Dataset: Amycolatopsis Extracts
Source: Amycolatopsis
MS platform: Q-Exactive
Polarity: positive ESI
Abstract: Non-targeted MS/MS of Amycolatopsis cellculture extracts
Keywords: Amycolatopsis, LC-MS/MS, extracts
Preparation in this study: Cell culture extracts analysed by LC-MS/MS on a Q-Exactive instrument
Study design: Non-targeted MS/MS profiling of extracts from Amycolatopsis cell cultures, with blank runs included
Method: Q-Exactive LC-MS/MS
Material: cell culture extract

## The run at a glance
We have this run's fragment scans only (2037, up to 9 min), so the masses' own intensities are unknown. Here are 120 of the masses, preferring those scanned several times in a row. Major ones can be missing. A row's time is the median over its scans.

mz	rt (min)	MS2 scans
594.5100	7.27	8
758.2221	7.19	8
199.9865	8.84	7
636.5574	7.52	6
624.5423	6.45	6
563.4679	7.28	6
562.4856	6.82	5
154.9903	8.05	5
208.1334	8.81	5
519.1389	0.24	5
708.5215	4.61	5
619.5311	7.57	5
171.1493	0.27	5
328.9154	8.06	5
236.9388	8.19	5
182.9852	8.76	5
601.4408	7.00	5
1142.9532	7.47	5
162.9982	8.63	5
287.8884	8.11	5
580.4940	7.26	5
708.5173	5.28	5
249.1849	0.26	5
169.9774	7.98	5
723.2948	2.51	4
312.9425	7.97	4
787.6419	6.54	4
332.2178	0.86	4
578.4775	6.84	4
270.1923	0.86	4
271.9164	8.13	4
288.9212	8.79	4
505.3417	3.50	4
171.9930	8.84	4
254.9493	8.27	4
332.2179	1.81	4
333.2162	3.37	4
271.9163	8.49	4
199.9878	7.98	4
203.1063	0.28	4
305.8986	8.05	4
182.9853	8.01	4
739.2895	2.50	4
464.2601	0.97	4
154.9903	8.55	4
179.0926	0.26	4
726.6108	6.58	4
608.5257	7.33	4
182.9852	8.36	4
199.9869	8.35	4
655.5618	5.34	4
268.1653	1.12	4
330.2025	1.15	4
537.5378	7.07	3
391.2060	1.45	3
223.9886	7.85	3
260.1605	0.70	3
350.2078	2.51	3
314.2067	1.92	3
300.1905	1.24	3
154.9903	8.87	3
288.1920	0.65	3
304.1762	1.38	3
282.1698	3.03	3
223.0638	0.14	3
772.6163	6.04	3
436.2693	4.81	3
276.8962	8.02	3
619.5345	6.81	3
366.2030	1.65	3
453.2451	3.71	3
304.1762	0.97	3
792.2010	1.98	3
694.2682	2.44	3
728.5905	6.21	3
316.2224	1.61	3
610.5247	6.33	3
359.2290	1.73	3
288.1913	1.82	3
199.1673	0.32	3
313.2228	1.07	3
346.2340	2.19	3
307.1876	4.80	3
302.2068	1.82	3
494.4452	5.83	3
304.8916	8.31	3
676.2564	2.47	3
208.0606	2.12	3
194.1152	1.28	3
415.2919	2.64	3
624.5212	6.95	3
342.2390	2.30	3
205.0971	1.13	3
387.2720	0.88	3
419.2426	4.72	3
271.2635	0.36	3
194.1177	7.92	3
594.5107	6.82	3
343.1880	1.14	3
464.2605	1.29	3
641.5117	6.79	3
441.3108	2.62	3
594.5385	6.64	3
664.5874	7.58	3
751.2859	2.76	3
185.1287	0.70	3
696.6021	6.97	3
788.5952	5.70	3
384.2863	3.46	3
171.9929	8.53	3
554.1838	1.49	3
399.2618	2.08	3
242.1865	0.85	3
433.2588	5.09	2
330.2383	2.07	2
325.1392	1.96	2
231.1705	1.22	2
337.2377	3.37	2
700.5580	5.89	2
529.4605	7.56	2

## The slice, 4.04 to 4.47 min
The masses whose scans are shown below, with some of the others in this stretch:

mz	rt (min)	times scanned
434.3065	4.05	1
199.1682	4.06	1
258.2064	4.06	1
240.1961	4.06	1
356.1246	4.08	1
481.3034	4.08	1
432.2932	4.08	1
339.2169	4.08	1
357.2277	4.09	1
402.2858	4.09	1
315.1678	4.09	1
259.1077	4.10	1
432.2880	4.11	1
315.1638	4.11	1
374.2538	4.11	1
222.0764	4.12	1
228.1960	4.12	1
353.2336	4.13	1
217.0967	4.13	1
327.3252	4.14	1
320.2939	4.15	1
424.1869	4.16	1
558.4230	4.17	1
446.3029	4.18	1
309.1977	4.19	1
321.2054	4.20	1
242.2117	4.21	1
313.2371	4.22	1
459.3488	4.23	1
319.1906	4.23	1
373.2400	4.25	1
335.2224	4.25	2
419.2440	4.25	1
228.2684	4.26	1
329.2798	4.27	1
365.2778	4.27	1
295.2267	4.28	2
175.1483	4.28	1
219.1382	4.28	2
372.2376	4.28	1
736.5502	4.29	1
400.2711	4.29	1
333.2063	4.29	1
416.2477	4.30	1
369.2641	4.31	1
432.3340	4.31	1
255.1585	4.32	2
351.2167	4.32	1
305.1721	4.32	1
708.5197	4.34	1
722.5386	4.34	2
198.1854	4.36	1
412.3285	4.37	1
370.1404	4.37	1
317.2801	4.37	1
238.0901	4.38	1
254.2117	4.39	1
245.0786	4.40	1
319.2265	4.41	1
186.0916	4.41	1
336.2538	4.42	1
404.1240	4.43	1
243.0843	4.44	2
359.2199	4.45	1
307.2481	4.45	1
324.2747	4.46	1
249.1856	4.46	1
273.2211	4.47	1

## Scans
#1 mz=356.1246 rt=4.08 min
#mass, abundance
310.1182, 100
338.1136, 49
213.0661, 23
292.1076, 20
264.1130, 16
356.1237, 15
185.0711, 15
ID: Ion C18H18N3O5+, likely [M+H]+ of C18H17N3O5; structure open. Estimated probability 0.99.
Fragment ions: 185.0711 C11H9N2O+ (loss of C7H9NO4); 213.0661 C12H9N2O2+ (loss of C6H9NO3); 264.1130 C16H14N3O+ (loss of C2H4O4); 292.1076 C17H14N3O2+ (loss of CH2O2 + H2O); 310.1182 C17H16N3O3+ (loss of CH2O2); 338.1136 C18H16N3O4+ (loss of H2O); 356.1237 C18H18N3O5+ (precursor)

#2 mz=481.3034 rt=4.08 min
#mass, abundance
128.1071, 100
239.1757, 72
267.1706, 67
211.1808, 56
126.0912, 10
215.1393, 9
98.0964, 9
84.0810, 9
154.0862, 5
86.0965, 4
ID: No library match. Formula: undetermined. By mass alone: 128.1071 C7H14NO+, 98.0964 C6H12N+, 84.0810 C5H10N+.

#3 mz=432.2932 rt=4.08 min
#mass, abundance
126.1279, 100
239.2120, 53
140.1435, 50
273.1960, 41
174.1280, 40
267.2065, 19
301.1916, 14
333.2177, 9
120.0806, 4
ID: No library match. Formula: undetermined. By mass alone: 174.1280 C12H16N+, 140.1435 C9H18N+, 126.1279 C8H16N+.

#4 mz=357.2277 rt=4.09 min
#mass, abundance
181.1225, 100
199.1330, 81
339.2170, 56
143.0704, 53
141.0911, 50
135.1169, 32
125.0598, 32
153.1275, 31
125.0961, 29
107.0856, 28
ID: Ion formula C19H33O6+; adduct and structure open. Estimated probability 0.99.
Fragment ions: 107.0856 C8H11+; 125.0598 C7H9O2+; 125.0961 C8H13O+; 135.1169 C10H15+; 141.0911 C8H13O2+; 143.0704 C7H11O3+; 153.1275 C10H17O+; 181.1225 C11H17O2+ (loss of C8H16O4); 199.1330 C11H19O3+ (loss of C8H14O3); 339.2170 C19H31O5+ (loss of H2O)

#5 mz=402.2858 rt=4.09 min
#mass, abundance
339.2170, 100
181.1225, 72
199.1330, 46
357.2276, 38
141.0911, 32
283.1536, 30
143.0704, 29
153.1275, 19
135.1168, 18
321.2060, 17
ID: Ion C21H40NO6+, likely [M+NH4]+ of C21H36O6; structure open. Estimated probability 0.97.
Fragment ions: 135.1168 C10H15+; 141.0911 C8H13O2+; 143.0704 C7H11O3+; 153.1275 C10H17O+; 181.1225 C11H17O2+; 199.1330 C11H19O3+; 321.2060 C19H29O4+; 339.2170 C19H31O5+; 357.2276 C19H33O6+ (loss of C2H7N)

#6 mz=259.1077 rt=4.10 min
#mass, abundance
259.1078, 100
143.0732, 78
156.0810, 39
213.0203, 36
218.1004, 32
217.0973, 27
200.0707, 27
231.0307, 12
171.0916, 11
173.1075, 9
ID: Ion C14H15N2O3+, likely [M+H]+ of C14H14N2O3; structure open. Estimated probability 0.94. Likely class: Carboxylic acids and derivatives.
Candidates for C14H14N2O3 [M+H]+, with the chance of each: 25% 2-acetamido-3-quinolin-6-ylpropanoic acid, CC(=O)NC(Cc1ccc2ncccc2c1)C(=O)O; 6% 2-acetamido-3-quinolin-3-ylpropanoic acid, CC(=O)NC(Cc1cnc2ccccc2c1)C(=O)O; 69% none of these
Fragment ions: 143.0732 C10H9N+•; 156.0810 C11H10N+ (loss of C3H5NO3); 171.0916 C11H11N2+ (loss of C3H4O3); 173.1075 C11H13N2+ (loss of C3H2O3); 200.0707 C12H10NO2+ (loss of C2H5NO); 217.0973 C12H13N2O2+ (loss of C2H2O); 259.1078 C14H15N2O3+ (precursor)

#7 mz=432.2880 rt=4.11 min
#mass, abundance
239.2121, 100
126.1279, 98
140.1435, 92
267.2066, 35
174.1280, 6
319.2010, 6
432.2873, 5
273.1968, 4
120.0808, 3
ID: Ion C24H38N3O4+, likely [M+H]+ of C24H37N3O4; structure open. Estimated probability 0.71. Likely class: Carboxylic acids and derivatives.
Candidates for C24H37N3O4 [M+H]+, with the chance of each: 11% CC(C)CC1NC(C(C)C)N(C(C(=O)NC(Cc2ccccc2)C(=O)O)C(C)C)C1=O (in silico); 89% none of these
Fragment ions: 126.1279 C8H16N+; 140.1435 C9H18N+; 174.1280 C12H16N+; 239.2121 C14H27N2O+ (loss of C10H11NO3); 267.2066 C15H27N2O2+ (loss of C9H11NO2); 273.1968 C17H25N2O+ (loss of C7H13NO3); 319.2010 C18H27N2O3+ (loss of C6H11NO); 432.2873 C24H38N3O4+ (precursor)

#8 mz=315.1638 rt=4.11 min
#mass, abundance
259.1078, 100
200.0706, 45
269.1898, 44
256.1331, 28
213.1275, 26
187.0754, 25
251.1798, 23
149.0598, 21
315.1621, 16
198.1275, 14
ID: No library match. Formula: undetermined.

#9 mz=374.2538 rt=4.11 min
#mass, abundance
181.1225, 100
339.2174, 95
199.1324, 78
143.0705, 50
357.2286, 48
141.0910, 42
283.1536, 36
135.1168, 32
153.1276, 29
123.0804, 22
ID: Ion C19H36NO6+, likely [M+NH4]+ of C19H32O6; structure open. Estimated probability 0.99.
Fragment ions: 123.0804 C8H11O+; 135.1168 C10H15+; 141.0910 C8H13O2+; 143.0705 C7H11O3+; 153.1276 C10H17O+; 181.1225 C11H17O2+ (loss of C8H19NO4); 199.1324 C11H19O3+ (loss of C8H17NO3); 339.2174 C19H31O5+ (loss of H2O + NH3); 357.2286 C19H33O6+ (loss of NH3)

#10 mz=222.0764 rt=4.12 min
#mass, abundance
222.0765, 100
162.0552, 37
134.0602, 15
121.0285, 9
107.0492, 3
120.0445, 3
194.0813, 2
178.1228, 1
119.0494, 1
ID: Ion C11H12NO4+, likely [M+H]+ of C11H11NO4; structure open. Estimated probability 0.97.
Candidates for C11H11NO4 [M+H]+, with the chance of each: 21% methyl-2-(2'-hydroxyphenyl)-2-oxazoline-, COC(=O)C1COC(c2ccccc2O)=N1; 11% COC(=O)C1COC(c2ccc(O)cc2)=N1; 68% none of these
Fragment ions: 107.0492 C7H7O+ (loss of C4H5NO3); 120.0445 C7H6NO+ (loss of C4H6O3); 121.0285 C7H5O2+ (loss of C4H7NO2); 134.0602 C8H8NO+ (loss of C3H4O3); 162.0552 C9H8NO2+ (loss of C2H4O2); 194.0813 C10H12NO3+ (loss of CO); 222.0765 C11H12NO4+ (precursor)

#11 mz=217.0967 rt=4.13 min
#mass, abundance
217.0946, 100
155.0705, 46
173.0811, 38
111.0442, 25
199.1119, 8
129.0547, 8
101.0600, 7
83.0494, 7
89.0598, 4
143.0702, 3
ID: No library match. Formula: undetermined. By mass alone: 155.0705 C8H11O3+, 111.0442 C6H7O2+, 101.0600 C5H9O2+, 89.0598 C4H9O2+, 83.0494 C5H7O+.

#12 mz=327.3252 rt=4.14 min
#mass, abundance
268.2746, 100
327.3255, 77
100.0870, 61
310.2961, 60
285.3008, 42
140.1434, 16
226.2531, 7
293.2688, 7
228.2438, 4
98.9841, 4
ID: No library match. Formula: undetermined. By mass alone: 100.0870 C4H10N3+.

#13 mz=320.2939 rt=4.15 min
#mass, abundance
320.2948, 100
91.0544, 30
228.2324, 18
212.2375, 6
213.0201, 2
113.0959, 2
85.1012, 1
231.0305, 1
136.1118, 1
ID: Ion C21H38NO+, likely [M]+ of C21H38NO; structure open. Estimated probability 0.91. Likely class: Benzene and substituted derivatives.
Candidates for C21H38NO [M]+, with the chance of each: 48% benzyl-(12-hydroxydodecyl)-dimethylazanium, C[N+](C)(CCCCCCCCCCCCO)Cc1ccccc1; 12% benzyl-(2-hydroxydodecyl)-dimethylazanium, CCCCCCCCCCC(O)C[N+](C)(C)Cc1ccccc1; 10% benzyl-(11-hydroxydodecyl)-dimethylazanium, CC(O)CCCCCCCCCC[N+](C)(C)Cc1ccccc1; 30% none of these
Fragment ions: 85.1012 C6H13+; 91.0544 C7H7+; 113.0959 C7H13O+; 212.2375 C14H30N+ (loss of C7H8O); 228.2324 C14H30NO+ (loss of C7H8); 320.2948 C21H38NO+ (precursor)

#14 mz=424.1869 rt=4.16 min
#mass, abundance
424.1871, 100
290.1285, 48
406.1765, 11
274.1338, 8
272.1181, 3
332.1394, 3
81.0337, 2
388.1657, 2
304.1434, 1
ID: Best ion formula, uncertain: C23H26N3O5+. Estimated probability 0.66.
Fragment ions: 81.0337 C5H5O+; 272.1181 C18H14N3+ (loss of C5H12O5); 274.1338 C18H16N3+ (loss of C5H10O5); 290.1285 C18H16N3O+ (loss of C5H10O4); 332.1394 C20H18N3O2+ (loss of C3H8O3); 406.1765 C23H24N3O4+ (loss of H2O); 424.1871 C23H26N3O5+ (precursor)

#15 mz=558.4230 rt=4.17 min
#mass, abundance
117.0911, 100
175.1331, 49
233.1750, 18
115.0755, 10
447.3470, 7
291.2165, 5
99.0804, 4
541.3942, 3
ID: [M+NH4]+ of C27H56O10; best candidate, uncertain: PPG (9), CC(O)COC(C)COC(C)COC(C)COC(C)COC(C)COC(C)COC(C)COC(C)CO. Estimated probability 0.67. Likely class: Organooxygen compounds.
Candidates for C27H56O10 [M+NH4]+, with the chance of each: 67% PPG (9), CC(O)COC(C)COC(C)COC(C)COC(C)COC(C)COC(C)COC(C)COC(C)CO; 33% none of these
Fragment ions: 99.0804 C6H11O+; 115.0755 C6H11O2+; 117.0911 C6H13O2+; 175.1331 C9H19O3+; 233.1750 C12H25O4+; 291.2165 C15H31O5+

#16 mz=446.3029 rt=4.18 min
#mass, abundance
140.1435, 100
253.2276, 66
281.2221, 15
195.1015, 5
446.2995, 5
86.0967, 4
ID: Ion formula C25H40N3O4+; adduct and structure open. Estimated probability 1.00.
Fragment ions: 86.0967 C5H12N+; 140.1435 C9H18N+; 195.1015 C11H15O3+; 253.2276 C15H29N2O+ (loss of C10H11NO3); 281.2221 C16H29N2O2+ (loss of C9H11NO2); 446.2995 C25H40N3O4+ (precursor)

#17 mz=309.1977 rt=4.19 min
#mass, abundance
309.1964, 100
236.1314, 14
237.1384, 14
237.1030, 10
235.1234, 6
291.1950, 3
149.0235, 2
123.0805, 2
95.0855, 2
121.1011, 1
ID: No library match. Formula: undetermined. By mass alone: 123.0805 C8H11O+, 121.1011 C9H13+, 95.0855 C7H11+.

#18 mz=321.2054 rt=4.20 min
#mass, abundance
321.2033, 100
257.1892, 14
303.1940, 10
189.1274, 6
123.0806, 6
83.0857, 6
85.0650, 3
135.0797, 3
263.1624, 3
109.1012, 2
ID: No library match. Formula: undetermined. Precursor loses H2O to 303.1940, CH2O2 + H2O to 257.1892. By mass alone: 123.0806 C8H11O+, 109.1012 C8H13+, 85.0650 C5H9O+, 83.0857 C6H11+.

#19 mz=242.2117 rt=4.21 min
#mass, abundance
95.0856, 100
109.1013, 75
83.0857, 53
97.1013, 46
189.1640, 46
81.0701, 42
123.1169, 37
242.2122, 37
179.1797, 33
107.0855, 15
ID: Ion formula C14H28NO2+; adduct and structure open. Estimated probability 1.00.
Fragment ions: 81.0701 C6H9+ (loss of C8H19NO2); 83.0857 C6H11+ (loss of C8H17NO2); 95.0856 C7H11+ (loss of C7H17NO2); 97.1013 C7H13+ (loss of C7H15NO2); 107.0855 C8H11+; 109.1013 C8H13+ (loss of C6H15NO2); 123.1169 C9H15+ (loss of C5H13NO2); 179.1797 C13H23+ (loss of CH5NO2); 189.1640 C14H21+ (loss of 2 H2O + NH3); 242.2122 C14H28NO2+ (precursor)

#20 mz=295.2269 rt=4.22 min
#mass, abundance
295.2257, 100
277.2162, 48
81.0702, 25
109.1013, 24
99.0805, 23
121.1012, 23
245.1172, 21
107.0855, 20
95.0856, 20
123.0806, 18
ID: Ion formula C18H31O3+; adduct and structure open. Estimated probability 1.00.
Fragment ions: 81.0702 C6H9+; 95.0856 C7H11+; 99.0805 C6H11O+ (loss of C12H20O2); 107.0855 C8H11+ (loss of C10H20O3); 109.1013 C8H13+ (loss of C10H18O3); 121.1012 C9H13+ (loss of C9H18O3); 123.0806 C8H11O+ (loss of C10H20O2); 277.2162 C18H29O2+ (loss of H2O); 295.2257 C18H31O3+ (precursor)

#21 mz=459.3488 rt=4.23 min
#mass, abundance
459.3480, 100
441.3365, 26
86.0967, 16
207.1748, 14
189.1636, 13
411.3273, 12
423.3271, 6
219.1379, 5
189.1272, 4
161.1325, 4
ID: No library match. Formula: undetermined. Precursor loses 2 H2O to 423.3271. By mass alone: 161.1325 C12H17+, 86.0967 C5H12N+. Possible markers: 86.0967 (leucine or isoleucine immonium).

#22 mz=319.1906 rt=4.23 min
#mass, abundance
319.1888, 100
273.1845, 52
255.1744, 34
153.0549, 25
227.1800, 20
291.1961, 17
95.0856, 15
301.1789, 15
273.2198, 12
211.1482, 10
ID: Ion formula C19H27O4+; adduct and structure open. Estimated probability 1.00.
Fragment ions: 95.0856 C7H11+; 153.0549 C8H9O3+ (loss of C11H18O); 211.1482 C16H19+ (loss of C3H8O4); 227.1800 C17H23+ (loss of C2H4O4); 255.1744 C18H23O+ (loss of CH2O2 + H2O); 273.1845 C18H25O2+ (loss of CH2O2); 291.1961 C18H27O3+ (loss of CO); 301.1789 C19H25O3+ (loss of H2O); 319.1888 C19H27O4+ (precursor)

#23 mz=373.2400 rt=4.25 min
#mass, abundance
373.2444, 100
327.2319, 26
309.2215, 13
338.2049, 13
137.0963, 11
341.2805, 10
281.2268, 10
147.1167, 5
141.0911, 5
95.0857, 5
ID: Best ion formula, uncertain: C19H34NO6+. The selected precursor is its M+1 isotope peak.

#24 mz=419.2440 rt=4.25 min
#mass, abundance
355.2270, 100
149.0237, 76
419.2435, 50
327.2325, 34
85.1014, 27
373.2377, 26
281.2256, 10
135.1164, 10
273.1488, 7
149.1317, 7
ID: [M+H]+ of C24H34O6; a weak lead is CC(C)C1=CC23CCC4C(C)(C(=O)O)CCCC4(C)C2CC1C(C(=O)O)C3C(=O)O or something close to it. Estimated probability 0.51.
Candidates for C24H34O6 [M+H]+, with the chance of each: 27% CC(C)C1=CC23CCC4C(C)(C(=O)O)CCCC4(C)C2CC1C(C(=O)O)C3C(=O)O; 3% CC(C)C1=CC23CCC4C(C)(C(=O)O)CCCC4(C)C2CC1C(OC=O)C3C(=O)O; 70% none of these
Fragment ions: 85.1014 C6H13+; 135.1164 C10H15+; 149.0237 C8H5O3+; 149.1317 C11H17+; 273.1488 C17H21O3+ (loss of C7H14O3); 281.2256 C21H29+ (loss of C3H6O6); 327.2325 C22H31O2+ (loss of C2H4O4); 355.2270 C23H31O3+ (loss of CH2O2 + H2O); 373.2377 C23H33O4+ (loss of CH2O2); 419.2435 C24H35O6+ (precursor)

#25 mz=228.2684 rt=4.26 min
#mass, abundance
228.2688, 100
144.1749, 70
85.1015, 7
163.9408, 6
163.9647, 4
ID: Ion formula C15H34N+; adduct and structure open. Estimated probability 0.99. Likely class: Organonitrogen compounds.
Fragment ions: 85.1015 C6H13+ (loss of C9H21N); 144.1749 C9H22N+ (loss of C6H12); 228.2688 C15H34N+ (precursor)

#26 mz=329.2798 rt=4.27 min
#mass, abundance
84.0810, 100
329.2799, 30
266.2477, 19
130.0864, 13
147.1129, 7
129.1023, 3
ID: [M+H]+, C18H36N2O3, CCCCCCCCCCCC(=O)NCCCCC(N)C(=O)O, Lauroyl Lysine [level 2] Branching and double-bond position are not determined by this spectrum. Class: Organic acids and derivatives / Carboxylic acids and derivatives.
Fragment ions: 84.0810 C5H10N+; 129.1023 C6H13N2O+; 130.0864 C6H12NO2+ (loss of C12H25NO); 147.1129 C6H15N2O2+ (loss of C12H22O); 266.2477 C17H32NO+ (loss of CH5NO2); 329.2799 C18H37N2O3+ (precursor)

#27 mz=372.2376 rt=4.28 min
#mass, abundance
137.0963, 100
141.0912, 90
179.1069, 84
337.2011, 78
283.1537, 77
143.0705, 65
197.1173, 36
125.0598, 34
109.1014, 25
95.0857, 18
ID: Ion C19H34NO6+, likely [M+NH4]+ of C19H30O6; structure open. Estimated probability 0.99.
Fragment ions: 95.0857 C7H11+; 109.1014 C8H13+; 125.0598 C7H9O2+; 137.0963 C9H13O+; 141.0912 C8H13O2+; 143.0705 C7H11O3+; 179.1069 C11H15O2+ (loss of C8H19NO4); 197.1173 C11H17O3+ (loss of C8H17NO3); 283.1537 C15H23O5+ (loss of C4H11NO); 337.2011 C19H29O5+ (loss of H2O + NH3)

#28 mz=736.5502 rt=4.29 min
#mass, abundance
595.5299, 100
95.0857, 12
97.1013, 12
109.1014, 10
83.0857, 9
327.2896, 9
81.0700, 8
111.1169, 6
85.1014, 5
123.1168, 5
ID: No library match. Formula candidates: C39H79NO9P+ 0.66; C46H74NO6+ 0.33. The first would be C39H78NO9P as [M+H]+. If C39H79NO9P+: peaks explained: 595.5299 C37H71O5+, 327.2896 C20H39O3+, 123.1168 C9H15+, 111.1169 C8H15+, 109.1014 C8H13+, 97.1013 C7H13+, 95.0857 C7H11+, 85.1014 C6H13+, 83.0857 C6H11+, 81.0700 C6H9+. Precursor loses C2H8NO4P to 595.5299.

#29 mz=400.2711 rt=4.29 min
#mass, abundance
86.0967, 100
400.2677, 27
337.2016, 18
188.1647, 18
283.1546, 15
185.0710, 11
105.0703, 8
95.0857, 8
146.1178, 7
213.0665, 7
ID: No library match. Formula candidates: C21H38NO6+ 0.13. By mass alone: 146.1178 C7H16NO2+, 105.0703 C8H9+, 95.0857 C7H11+, 86.0967 C5H12N+. Possible markers: 86.0967 (leucine or isoleucine immonium).

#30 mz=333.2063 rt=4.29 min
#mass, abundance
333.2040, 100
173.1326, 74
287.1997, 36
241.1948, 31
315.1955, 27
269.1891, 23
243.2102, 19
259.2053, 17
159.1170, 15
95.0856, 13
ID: Formula C20H28O4, ion [M+H]+. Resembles Gibberellin A12 (C=C1CC23CC1CCC2C1(C)CCCC(C)(C(=O)O)C1C3C(=O)O) but not peak for peak; possibly an isomer. Class: Prenol lipids.
Fragment ions: 95.0856 C7H11+; 159.1170 C12H15+ (loss of C8H14O4); 173.1326 C13H17+ (loss of C7H12O4); 241.1948 C18H25+ (loss of C2H4O4); 243.2102 C18H27+ (loss of C2H2O4); 259.2053 C18H27O+ (loss of C2H2O3); 269.1891 C19H25O+ (loss of CH2O2 + H2O); 287.1997 C19H27O2+ (loss of CH2O2); 315.1955 C20H27O3+ (loss of H2O); 333.2040 C20H29O4+ (precursor)

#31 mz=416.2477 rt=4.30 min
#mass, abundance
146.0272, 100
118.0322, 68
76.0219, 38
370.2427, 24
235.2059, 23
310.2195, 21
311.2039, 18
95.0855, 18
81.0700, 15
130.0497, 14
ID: Ion C21H38NO5S+, likely [M+H]+ of C21H37NO5S; structure open. Estimated probability 0.87. Likely class: Carboxylic acids and derivatives.
Fragment ions: 76.0219 C2H6NS+; 81.0700 C6H9+; 95.0855 C7H11+; 118.0322 C4H8NOS+; 130.0497 C5H8NO3+; 146.0272 C5H8NO2S+; 235.2059 C16H27O+ (loss of C5H11NO4S); 310.2195 C18H32NOS+ (loss of C3H6O4); 311.2039 C18H31O2S+ (loss of C3H7NO3); 370.2427 C20H36NO3S+ (loss of CH2O2)

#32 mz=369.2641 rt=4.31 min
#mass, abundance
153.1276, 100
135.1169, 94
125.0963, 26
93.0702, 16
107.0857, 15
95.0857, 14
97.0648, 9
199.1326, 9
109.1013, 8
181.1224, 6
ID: Best ion formula, uncertain: C21H37O5+. Estimated probability 0.81.
Candidates for C21H36O5 [M+H]+, with the chance of each: 26% CC1(C)COC2(CCC3(CC2)OOC2(CC(C)(C)CC(C)(C)C2)O3)OC1; 3% Hinesol beta-fucopyranoside, (rel)-, CC1=CCCC(C)C12CCC(C(C)(C)OC1OC(C)C(O)C(O)C1O)C2; 71% none of these
Fragment ions: 93.0702 C7H9+; 95.0857 C7H11+; 97.0648 C6H9O+; 107.0857 C8H11+; 109.1013 C8H13+; 125.0963 C8H13O+; 135.1169 C10H15+; 153.1276 C10H17O+; 181.1224 C11H17O2+ (loss of C10H20O3); 199.1326 C11H19O3+ (loss of C10H18O2)

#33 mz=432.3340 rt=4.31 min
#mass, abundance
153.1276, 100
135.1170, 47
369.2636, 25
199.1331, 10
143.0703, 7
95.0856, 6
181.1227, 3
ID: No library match. Formula candidates: C23H46NO6+ 0.29. By mass alone: 153.1276 C10H17O+, 143.0703 C7H11O3+, 135.1170 C10H15+, 95.0856 C7H11+.

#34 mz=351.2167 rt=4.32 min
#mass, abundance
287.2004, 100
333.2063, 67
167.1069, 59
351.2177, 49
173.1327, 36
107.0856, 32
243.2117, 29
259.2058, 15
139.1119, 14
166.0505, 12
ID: Ion formula C20H31O5+; adduct and structure open. This ion alone may not settle the call. Estimated probability 0.97.
Fragment ions: 107.0856 C8H11+; 139.1119 C9H15O+; 167.1069 C10H15O2+ (loss of C10H16O3); 173.1327 C13H17+ (loss of C7H14O5); 243.2117 C18H27+ (loss of C2H4O5); 259.2058 C18H27O+ (loss of C2H4O4); 287.2004 C19H27O2+ (loss of CH2O2 + H2O); 333.2063 C20H29O4+ (loss of H2O); 351.2177 C20H31O5+ (precursor)

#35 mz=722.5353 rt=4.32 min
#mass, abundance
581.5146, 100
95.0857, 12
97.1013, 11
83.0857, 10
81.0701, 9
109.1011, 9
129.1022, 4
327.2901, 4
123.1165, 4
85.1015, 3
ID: Best ion formula, uncertain: C38H77NO9P+. Estimated probability 0.65.
Fragment ions: 81.0701 C6H9+; 83.0857 C6H11+; 95.0857 C7H11+; 97.1013 C7H13+; 109.1011 C8H13+; 327.2901 C20H39O3+; 581.5146 C36H69O5+ (loss of C2H8NO4P)

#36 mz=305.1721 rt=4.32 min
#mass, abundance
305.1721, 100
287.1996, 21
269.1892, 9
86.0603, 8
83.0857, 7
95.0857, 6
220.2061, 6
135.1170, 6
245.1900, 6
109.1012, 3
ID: Best ion formula, uncertain: C16H26NaO4+. This ion alone may not settle the call.

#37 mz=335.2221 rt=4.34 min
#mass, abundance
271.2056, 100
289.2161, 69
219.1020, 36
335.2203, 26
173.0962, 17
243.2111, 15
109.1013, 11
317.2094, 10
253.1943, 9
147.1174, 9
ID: Ion C20H31O4+, likely [M+H]+ of C20H30O4; structure open. Estimated probability 0.87.
Fragment ions: 109.1013 C8H13+; 147.1174 C11H15+ (loss of C9H16O4); 173.0962 C12H13O+ (loss of C8H18O3); 219.1020 C13H15O3+ (loss of C7H16O); 243.2111 C18H27+ (loss of C2H4O4); 253.1943 C19H25+; 271.2056 C19H27O+ (loss of CH2O2 + H2O); 289.2161 C19H29O2+ (loss of CH2O2); 335.2203 C20H31O4+ (precursor)

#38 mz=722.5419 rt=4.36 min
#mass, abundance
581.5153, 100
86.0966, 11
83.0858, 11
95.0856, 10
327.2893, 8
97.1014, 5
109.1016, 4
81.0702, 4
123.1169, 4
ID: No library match. Formula: undetermined. By mass alone: 95.0856 C7H11+, 86.0966 C5H12N+, 83.0858 C6H11+.

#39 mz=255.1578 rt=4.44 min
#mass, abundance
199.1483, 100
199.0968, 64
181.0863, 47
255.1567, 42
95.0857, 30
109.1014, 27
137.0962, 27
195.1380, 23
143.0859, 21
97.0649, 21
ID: Ion C14H23O4+, likely [M+H]+ of C14H22O4; structure open. Estimated probability 0.85.
Candidates for C14H22O4 [M+H]+, with the chance of each: 12% ditert-butyl (2Z,4E)-hexa-2,4-dienedioate, CC(C)(C)OC(=O)C=CC=CC(=O)OC(C)(C)C; 88% none of these
Fragment ions: 95.0857 C7H11+ (loss of C7H12O4); 97.0649 C6H9O+ (loss of C8H14O3); 109.1014 C8H13+ (loss of C6H10O4); 137.0962 C9H13O+ (loss of C5H10O3); 143.0859 C11H11+; 181.0863 C10H13O3+ (loss of C4H10O); 195.1380 C12H19O2+ (loss of C2H4O2); 199.0968 C10H15O4+ (loss of C4H8); 255.1567 C14H23O4+ (precursor)

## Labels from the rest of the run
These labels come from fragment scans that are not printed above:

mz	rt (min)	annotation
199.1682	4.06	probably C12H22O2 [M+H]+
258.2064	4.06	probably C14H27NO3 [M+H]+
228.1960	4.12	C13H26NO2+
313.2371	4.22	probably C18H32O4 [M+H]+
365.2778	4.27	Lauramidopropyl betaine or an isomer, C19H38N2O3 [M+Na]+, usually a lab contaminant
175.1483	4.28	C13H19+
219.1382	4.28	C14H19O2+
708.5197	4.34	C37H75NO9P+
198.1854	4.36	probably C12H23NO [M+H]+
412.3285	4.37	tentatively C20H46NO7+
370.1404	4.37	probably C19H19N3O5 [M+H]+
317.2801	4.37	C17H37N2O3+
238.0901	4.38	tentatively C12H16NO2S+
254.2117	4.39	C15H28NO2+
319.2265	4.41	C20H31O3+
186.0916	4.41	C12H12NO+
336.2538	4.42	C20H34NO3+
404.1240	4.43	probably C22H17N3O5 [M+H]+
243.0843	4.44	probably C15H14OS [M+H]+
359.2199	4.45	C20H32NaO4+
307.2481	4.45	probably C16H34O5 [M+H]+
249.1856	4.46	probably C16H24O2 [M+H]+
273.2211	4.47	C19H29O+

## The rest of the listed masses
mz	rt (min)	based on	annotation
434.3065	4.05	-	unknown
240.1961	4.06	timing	probably [M+H-H2O]+ of the molecule that gives 258.2064 (C14H27NO3)
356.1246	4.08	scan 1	probably C18H17N3O5 [M+H]+
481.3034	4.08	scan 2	unknown
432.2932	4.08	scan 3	unknown
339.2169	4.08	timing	probably [M+H-H2O]+ of the molecule that gives 374.2538 (C19H32O6)
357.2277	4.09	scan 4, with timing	probably [M+H]+ of the molecule that gives 374.2538 (C19H32O6)
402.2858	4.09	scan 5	probably C21H36O6 [M+NH4]+
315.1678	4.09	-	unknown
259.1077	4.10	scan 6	probably C14H14N2O3 [M+H]+
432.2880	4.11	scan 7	probably C24H37N3O4 [M+H]+
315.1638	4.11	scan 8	unknown
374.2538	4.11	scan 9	probably C19H32O6 [M+NH4]+
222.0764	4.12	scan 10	probably C11H11NO4 [M+H]+
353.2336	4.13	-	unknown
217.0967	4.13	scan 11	unknown
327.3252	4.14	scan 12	unknown
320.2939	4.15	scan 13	probably C21H38NO [M]+
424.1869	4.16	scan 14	tentatively C23H26N3O5+
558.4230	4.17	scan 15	tentatively PPG (9), C27H56O10 [M+NH4]+, usually a lab contaminant
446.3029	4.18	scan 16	C25H40N3O4+
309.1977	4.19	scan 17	unknown
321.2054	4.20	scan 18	unknown
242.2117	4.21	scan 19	C14H28NO2+
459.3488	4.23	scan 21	unknown
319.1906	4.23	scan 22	C19H27O4+
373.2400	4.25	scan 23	perhaps an isotope peak of C19H34NO6+
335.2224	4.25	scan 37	probably C20H30O4 [M+H]+
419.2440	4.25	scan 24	tentatively CC(C)C1=CC23CCC4C(C)(C(=O)O)CCCC4(C)C2CC1C(C(=O)O)C3C(=O)O or an isomer, C24H34O6 [M+H]+
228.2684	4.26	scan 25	C15H34N+
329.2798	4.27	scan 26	putatively Lauroyl Lysine or an isomer, C18H36N2O3 [M+H]+
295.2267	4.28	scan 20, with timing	probably [M+H-H2O]+ of the molecule that gives 313.2371 (C18H32O4)
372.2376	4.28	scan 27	probably C19H30O6 [M+NH4]+
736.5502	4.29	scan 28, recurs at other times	unknown (perhaps background, or a peak's tail)
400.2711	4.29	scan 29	unknown
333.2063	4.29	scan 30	tentatively Gibberellin A12 or an isomer, C20H28O4 [M+H]+
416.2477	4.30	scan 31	probably C21H37NO5S [M+H]+
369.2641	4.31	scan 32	tentatively C21H37O5+
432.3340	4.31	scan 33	unknown
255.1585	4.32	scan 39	probably C14H22O4 [M+H]+
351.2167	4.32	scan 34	probably C20H31O5+
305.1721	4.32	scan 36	tentatively C16H26NaO4+
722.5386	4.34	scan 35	tentatively C38H77NO9P+
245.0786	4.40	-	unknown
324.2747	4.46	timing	probably [M+NH4]+ of the molecule that gives 307.2481 (C16H34O5)

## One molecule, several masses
- At 4.06 min, 2 masses probably come from one molecule, C14H27NO3: 258.2064 [M+H]+ and 240.1961 [M+H-H2O]+.
- At 4.11 min, 3 masses probably come from one molecule, C19H32O6: 374.2538 [M+NH4]+, 357.2277 [M+H]+ and 339.2169 [M+H-H2O]+.
- At 4.22 min, 2 masses probably come from one molecule, C18H32O4: 313.2371 [M+H]+ and 295.2267 [M+H-H2O]+.
- At 4.45 min, 2 masses probably come from one molecule, C16H34O5: 307.2481 [M+H]+ and 324.2747 [M+NH4]+.